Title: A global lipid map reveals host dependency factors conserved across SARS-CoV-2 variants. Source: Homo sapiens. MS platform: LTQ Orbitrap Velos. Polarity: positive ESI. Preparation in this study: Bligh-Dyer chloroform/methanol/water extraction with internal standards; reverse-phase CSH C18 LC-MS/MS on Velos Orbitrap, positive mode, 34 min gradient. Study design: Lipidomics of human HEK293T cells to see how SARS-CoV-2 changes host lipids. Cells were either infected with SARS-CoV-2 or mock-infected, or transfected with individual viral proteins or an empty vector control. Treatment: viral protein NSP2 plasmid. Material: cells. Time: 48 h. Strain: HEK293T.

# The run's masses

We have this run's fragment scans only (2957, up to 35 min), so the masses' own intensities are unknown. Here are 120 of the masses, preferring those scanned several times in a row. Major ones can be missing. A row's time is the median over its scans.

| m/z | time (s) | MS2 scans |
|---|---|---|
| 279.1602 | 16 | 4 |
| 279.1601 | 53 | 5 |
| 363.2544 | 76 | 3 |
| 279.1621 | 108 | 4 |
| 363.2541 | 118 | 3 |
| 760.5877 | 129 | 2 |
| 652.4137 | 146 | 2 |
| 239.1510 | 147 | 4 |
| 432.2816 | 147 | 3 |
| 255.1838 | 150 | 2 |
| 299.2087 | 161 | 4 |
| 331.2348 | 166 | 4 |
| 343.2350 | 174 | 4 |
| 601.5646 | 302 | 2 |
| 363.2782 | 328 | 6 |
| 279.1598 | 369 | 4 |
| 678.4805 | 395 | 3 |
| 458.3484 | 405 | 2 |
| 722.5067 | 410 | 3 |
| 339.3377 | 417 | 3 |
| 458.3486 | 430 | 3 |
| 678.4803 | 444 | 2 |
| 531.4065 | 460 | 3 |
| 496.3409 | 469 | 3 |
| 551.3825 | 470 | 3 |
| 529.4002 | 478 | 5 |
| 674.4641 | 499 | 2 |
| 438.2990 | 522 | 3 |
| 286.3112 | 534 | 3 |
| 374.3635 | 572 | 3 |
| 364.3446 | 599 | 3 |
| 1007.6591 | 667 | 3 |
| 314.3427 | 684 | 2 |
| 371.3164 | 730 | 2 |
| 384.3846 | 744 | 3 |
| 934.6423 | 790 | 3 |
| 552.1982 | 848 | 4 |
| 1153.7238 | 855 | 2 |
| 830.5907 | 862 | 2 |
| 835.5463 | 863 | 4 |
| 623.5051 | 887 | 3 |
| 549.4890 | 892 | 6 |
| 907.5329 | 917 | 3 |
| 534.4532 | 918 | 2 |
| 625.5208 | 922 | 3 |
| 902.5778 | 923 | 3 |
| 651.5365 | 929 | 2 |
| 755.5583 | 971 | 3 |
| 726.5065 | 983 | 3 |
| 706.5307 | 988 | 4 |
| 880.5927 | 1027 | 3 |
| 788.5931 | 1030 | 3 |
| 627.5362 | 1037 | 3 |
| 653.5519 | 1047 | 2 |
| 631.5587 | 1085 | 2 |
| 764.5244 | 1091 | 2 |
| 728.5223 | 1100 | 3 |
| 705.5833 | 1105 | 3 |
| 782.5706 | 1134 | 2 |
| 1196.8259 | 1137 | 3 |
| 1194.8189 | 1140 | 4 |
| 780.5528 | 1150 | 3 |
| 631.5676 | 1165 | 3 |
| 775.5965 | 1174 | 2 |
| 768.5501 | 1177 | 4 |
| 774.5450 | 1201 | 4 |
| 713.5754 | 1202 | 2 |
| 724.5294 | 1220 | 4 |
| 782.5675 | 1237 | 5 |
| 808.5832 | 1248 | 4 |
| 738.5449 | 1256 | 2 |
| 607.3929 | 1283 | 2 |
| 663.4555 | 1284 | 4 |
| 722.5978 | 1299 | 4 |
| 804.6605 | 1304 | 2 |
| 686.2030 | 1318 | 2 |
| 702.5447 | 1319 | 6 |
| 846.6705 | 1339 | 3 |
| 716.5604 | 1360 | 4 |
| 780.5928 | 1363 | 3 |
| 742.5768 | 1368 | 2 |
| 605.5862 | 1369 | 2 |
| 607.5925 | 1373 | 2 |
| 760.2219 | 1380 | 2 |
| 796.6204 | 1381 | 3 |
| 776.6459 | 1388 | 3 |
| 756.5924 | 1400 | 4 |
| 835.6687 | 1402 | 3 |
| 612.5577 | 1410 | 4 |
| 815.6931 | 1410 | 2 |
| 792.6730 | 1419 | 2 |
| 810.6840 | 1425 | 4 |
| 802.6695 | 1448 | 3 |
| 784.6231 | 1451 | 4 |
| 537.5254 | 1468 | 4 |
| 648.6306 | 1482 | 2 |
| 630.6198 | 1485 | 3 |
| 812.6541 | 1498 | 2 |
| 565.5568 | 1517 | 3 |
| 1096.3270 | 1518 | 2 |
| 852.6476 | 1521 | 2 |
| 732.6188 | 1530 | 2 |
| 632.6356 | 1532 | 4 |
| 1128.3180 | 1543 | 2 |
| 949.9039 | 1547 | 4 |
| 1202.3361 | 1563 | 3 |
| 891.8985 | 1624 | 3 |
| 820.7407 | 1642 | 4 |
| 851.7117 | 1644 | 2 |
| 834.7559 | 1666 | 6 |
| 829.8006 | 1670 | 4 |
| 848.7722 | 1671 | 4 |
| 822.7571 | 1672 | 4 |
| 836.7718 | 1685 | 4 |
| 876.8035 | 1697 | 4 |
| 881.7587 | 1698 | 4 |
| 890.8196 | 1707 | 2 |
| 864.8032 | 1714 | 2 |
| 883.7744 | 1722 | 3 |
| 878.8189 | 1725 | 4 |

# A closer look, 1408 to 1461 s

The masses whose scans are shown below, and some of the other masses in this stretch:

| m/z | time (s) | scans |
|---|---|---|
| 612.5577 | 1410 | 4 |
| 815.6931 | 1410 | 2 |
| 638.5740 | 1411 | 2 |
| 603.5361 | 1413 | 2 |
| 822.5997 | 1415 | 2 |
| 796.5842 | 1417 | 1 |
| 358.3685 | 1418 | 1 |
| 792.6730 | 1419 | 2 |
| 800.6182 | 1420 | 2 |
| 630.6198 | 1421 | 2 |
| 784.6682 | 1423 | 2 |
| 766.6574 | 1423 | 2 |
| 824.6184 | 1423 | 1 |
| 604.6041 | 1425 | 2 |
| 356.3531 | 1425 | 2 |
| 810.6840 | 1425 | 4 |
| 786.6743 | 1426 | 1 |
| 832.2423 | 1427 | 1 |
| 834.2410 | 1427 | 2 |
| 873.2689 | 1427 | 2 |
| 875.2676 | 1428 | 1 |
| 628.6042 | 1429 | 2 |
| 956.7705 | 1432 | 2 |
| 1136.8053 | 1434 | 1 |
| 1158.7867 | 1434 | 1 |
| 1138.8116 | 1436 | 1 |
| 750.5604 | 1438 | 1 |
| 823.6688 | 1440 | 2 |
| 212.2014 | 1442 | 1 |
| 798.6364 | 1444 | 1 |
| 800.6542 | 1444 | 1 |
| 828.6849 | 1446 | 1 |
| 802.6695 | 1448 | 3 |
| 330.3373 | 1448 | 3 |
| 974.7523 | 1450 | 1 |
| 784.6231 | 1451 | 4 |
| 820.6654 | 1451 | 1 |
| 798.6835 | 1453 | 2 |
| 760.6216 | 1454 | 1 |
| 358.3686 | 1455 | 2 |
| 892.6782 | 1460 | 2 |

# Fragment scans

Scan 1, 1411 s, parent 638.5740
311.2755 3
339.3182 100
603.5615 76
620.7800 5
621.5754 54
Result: Tentative composition C39H76NO5+. This scan alone may not settle the call. Much of the strong signal is not assigned to this ion.

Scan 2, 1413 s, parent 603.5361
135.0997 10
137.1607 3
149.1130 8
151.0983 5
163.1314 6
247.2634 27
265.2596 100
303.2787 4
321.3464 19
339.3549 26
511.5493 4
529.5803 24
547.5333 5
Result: Tentative composition C39H71O4+. Much of the strong signal is not assigned to this ion.

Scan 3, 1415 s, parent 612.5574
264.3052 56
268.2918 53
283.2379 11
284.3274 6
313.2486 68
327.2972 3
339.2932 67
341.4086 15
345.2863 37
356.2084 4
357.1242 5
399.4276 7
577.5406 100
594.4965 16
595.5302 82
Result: Tentative composition C37H74NO5+.

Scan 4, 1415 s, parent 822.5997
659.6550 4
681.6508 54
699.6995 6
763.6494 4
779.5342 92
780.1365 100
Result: Tentative composition C45H86NNaO8P+. This scan alone may not settle the call. Much of the strong signal is not assigned to this ion.

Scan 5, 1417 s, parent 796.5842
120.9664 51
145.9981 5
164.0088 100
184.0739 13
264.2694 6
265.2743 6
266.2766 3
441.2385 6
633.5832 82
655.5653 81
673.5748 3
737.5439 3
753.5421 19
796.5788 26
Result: Tentative composition C43H84NNaO8P+. (p = 0.71). Class: Glycerophospholipids.
Assigned peaks: m/z 145.9981 C2H6NNaO3P+; m/z 164.0088 C2H8NNaO4P+; m/z 264.2694 C18H34N+; m/z 441.2385 C21H39NaO6P+; m/z 633.5832 C41H77O4+ (C2H7NNaO4P lost); m/z 655.5653 C41H76NaO4+ (C2H8NO4P lost); m/z 753.5421 C41H79NaO8P+ (C2H5N lost); m/z 796.5788 C43H84NNaO8P+ precursor

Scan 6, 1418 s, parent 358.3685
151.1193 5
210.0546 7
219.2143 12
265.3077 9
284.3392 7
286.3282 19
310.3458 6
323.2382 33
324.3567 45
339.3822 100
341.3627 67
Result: Composition C22H48NO2+; not identified further. This scan alone may not settle the call. Much of the strong signal is not assigned to this ion.

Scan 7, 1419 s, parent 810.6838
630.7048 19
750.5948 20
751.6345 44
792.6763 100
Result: Tentative composition C48H92NO8+.

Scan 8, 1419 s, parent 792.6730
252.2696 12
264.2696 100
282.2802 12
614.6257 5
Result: Probably HexCer 42:2;O2, C48H91NO8, as [M+H-H2O]+. (p = 0.82).
Assigned peaks: m/z 252.2696 C17H34N+; m/z 264.2696 C18H34N+; m/z 282.2802 C18H36NO+; m/z 614.6257 C42H80NO+ (C6H10O6 lost)

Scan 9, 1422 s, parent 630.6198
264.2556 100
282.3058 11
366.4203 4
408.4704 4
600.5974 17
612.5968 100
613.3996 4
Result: Tentative composition C42H80NO2+. This scan alone may not settle the call. Much of the strong signal is not assigned to this ion.

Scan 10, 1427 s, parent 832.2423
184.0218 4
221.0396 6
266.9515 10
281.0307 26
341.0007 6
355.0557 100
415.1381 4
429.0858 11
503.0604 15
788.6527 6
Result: Likely siloxane background ion. This scan alone may not settle the call. (p = 0.93)

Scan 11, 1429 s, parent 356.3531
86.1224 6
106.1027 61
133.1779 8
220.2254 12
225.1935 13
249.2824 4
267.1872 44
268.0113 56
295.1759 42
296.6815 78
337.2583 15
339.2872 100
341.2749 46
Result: Tentative composition C22H46NO2+. Much of the strong signal is not assigned to this ion.

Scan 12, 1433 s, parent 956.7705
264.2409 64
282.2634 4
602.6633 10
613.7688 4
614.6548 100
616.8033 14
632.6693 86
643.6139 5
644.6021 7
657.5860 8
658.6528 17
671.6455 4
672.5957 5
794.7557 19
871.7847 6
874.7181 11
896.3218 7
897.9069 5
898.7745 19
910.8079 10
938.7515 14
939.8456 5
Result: Tentative composition C62H102NO6+. This scan alone may not settle the call.

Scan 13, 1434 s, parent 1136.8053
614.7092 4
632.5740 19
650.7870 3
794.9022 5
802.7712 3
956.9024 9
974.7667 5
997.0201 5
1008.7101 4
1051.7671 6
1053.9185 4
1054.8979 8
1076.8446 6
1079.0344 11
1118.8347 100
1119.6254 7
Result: Tentative composition C60H114NO18+. This scan alone may not settle the call. Much of the strong signal is not assigned to this ion.

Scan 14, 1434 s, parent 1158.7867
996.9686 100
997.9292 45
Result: Tentative composition C60H113NNaO18+. This ion alone may not settle the call.

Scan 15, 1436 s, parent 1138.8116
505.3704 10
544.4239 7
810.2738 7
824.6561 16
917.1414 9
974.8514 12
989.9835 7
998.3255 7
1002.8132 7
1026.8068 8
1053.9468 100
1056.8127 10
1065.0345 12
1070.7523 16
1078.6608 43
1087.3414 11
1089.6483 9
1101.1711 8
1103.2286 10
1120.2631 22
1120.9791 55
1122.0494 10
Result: Tentative composition C60H114NO18+. The selected precursor is its M+2 isotope peak.

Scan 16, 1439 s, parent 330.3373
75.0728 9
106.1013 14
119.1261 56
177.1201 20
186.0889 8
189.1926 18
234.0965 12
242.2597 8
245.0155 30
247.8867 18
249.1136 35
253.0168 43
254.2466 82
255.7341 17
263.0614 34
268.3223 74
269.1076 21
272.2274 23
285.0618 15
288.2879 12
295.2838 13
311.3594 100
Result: Tentative composition C20H44NO2+. Much of the strong signal is not assigned to this ion.

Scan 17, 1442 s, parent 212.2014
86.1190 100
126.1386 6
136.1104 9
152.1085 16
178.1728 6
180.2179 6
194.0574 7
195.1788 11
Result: Tentative composition C13H26NO+. Much of the strong signal is not assigned to this ion.

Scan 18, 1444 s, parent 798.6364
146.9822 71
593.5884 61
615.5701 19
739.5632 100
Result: Probably PC O-36:0, C44H90NO7P, as [M+Na]+. (p = 0.76).
Assigned peaks: m/z 146.9822 C2H5NaO4P+; m/z 593.5884 C39H77O3+; m/z 615.5701 C39H76NaO3+ (C5H14NO4P lost); m/z 739.5632 C41H81NaO7P+ (C3H9N lost)

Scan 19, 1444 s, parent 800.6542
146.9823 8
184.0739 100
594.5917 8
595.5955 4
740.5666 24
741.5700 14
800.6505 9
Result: [M+H]+ of PC O-38:2, C46H90NO7P. (p = 0.97).
Assigned peaks: m/z 184.0739 C5H15NO4P+; m/z 800.6505 C46H91NO7P+ precursor

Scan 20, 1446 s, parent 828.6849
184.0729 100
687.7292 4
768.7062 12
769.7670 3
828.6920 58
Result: Lipid: PC O-40:2 (C48H94NO7P, [M+H]+). Sum composition; the individual chains are not resolved.
Assigned peaks: m/z 184.0729 C5H15NO4P+; m/z 828.6920 C48H95NO7P+ precursor

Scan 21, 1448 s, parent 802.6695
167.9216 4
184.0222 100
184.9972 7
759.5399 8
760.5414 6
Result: Tentative composition C46H93NO7P+. This scan alone may not settle the call.

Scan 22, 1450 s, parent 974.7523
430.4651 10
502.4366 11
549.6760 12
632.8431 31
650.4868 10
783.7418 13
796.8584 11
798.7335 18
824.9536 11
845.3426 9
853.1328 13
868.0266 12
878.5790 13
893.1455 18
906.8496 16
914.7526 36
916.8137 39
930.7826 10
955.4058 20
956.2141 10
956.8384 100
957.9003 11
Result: Tentative composition C54H104NO13+. This scan alone may not settle the call.

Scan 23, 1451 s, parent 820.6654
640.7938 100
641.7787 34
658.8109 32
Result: Tentative composition C47H91NNaO8+. This ion alone may not settle the call.

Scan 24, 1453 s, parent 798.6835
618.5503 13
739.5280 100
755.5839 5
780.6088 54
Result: Tentative composition C47H92NO8+. This scan alone may not settle the call. Much of the strong signal is not assigned to this ion.

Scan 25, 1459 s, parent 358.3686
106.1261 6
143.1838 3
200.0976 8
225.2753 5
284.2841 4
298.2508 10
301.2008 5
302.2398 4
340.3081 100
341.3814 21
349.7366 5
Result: Tentative composition C22H48NO2+. This scan alone may not settle the call. Much of the strong signal is not assigned to this ion.

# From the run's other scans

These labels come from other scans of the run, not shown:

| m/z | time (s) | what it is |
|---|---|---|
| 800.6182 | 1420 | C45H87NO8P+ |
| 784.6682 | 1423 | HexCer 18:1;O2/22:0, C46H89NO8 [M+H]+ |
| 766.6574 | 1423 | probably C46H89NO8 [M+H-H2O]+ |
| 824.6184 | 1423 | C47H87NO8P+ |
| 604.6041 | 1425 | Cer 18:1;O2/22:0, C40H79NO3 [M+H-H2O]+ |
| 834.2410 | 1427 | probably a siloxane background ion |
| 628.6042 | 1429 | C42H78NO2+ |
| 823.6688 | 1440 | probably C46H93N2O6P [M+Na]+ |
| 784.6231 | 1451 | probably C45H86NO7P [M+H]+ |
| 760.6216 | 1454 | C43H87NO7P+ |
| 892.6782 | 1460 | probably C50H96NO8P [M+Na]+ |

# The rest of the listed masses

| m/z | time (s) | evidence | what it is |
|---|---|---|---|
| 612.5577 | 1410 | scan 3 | tentatively C37H74NO5+ |
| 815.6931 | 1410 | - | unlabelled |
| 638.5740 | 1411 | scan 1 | tentatively C39H76NO5+ (the spectrum may be mixed) |
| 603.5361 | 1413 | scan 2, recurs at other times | tentatively C39H71O4+ (the spectrum may be mixed) (perhaps background, or a peak's tail) |
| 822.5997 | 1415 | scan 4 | tentatively C45H86NNaO8P+ (the spectrum may be mixed) |
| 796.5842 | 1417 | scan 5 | tentatively C43H84NNaO8P+ |
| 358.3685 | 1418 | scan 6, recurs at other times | probably C22H48NO2+ (the spectrum may be mixed) (perhaps background, or a peak's tail) |
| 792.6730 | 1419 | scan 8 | likely HexCer 42:2;O2, C48H91NO8 [M+H-H2O]+ |
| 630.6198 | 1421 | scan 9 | tentatively C42H80NO2+ (the spectrum may be mixed) |
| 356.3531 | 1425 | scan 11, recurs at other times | tentatively C22H46NO2+ (the spectrum may be mixed) (perhaps background, or a peak's tail) |
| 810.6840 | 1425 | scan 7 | tentatively C48H92NO8+ |
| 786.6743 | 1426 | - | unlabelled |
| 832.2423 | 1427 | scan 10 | probably a siloxane background ion |
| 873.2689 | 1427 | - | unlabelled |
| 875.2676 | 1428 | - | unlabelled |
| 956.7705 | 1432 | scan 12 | tentatively C62H102NO6+ |
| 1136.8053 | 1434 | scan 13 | tentatively C60H114NO18+ (the spectrum may be mixed) |
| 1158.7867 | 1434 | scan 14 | tentatively C60H113NNaO18+ |
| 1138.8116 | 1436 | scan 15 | perhaps an isotope peak of C60H114NO18+ |
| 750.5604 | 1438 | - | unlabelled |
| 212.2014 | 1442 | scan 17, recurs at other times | tentatively C13H26NO+ (the spectrum may be mixed) (perhaps background, or a peak's tail) |
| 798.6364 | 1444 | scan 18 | likely PC O-36:0, C44H90NO7P [M+Na]+ |
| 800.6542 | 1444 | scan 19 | PC O-38:2, C46H90NO7P [M+H]+ |
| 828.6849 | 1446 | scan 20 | PC O-40:2, C48H94NO7P [M+H]+ |
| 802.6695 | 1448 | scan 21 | tentatively C46H93NO7P+ |
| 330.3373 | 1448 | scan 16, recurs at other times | tentatively C20H44NO2+ (the spectrum may be mixed) (perhaps background, or a peak's tail) |
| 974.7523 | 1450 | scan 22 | tentatively C54H104NO13+ |
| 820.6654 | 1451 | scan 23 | tentatively C47H91NNaO8+ |
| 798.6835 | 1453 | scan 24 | tentatively C47H92NO8+ (the spectrum may be mixed) |
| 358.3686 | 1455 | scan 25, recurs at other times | tentatively C22H48NO2+ (the spectrum may be mixed) (perhaps background, or a peak's tail) |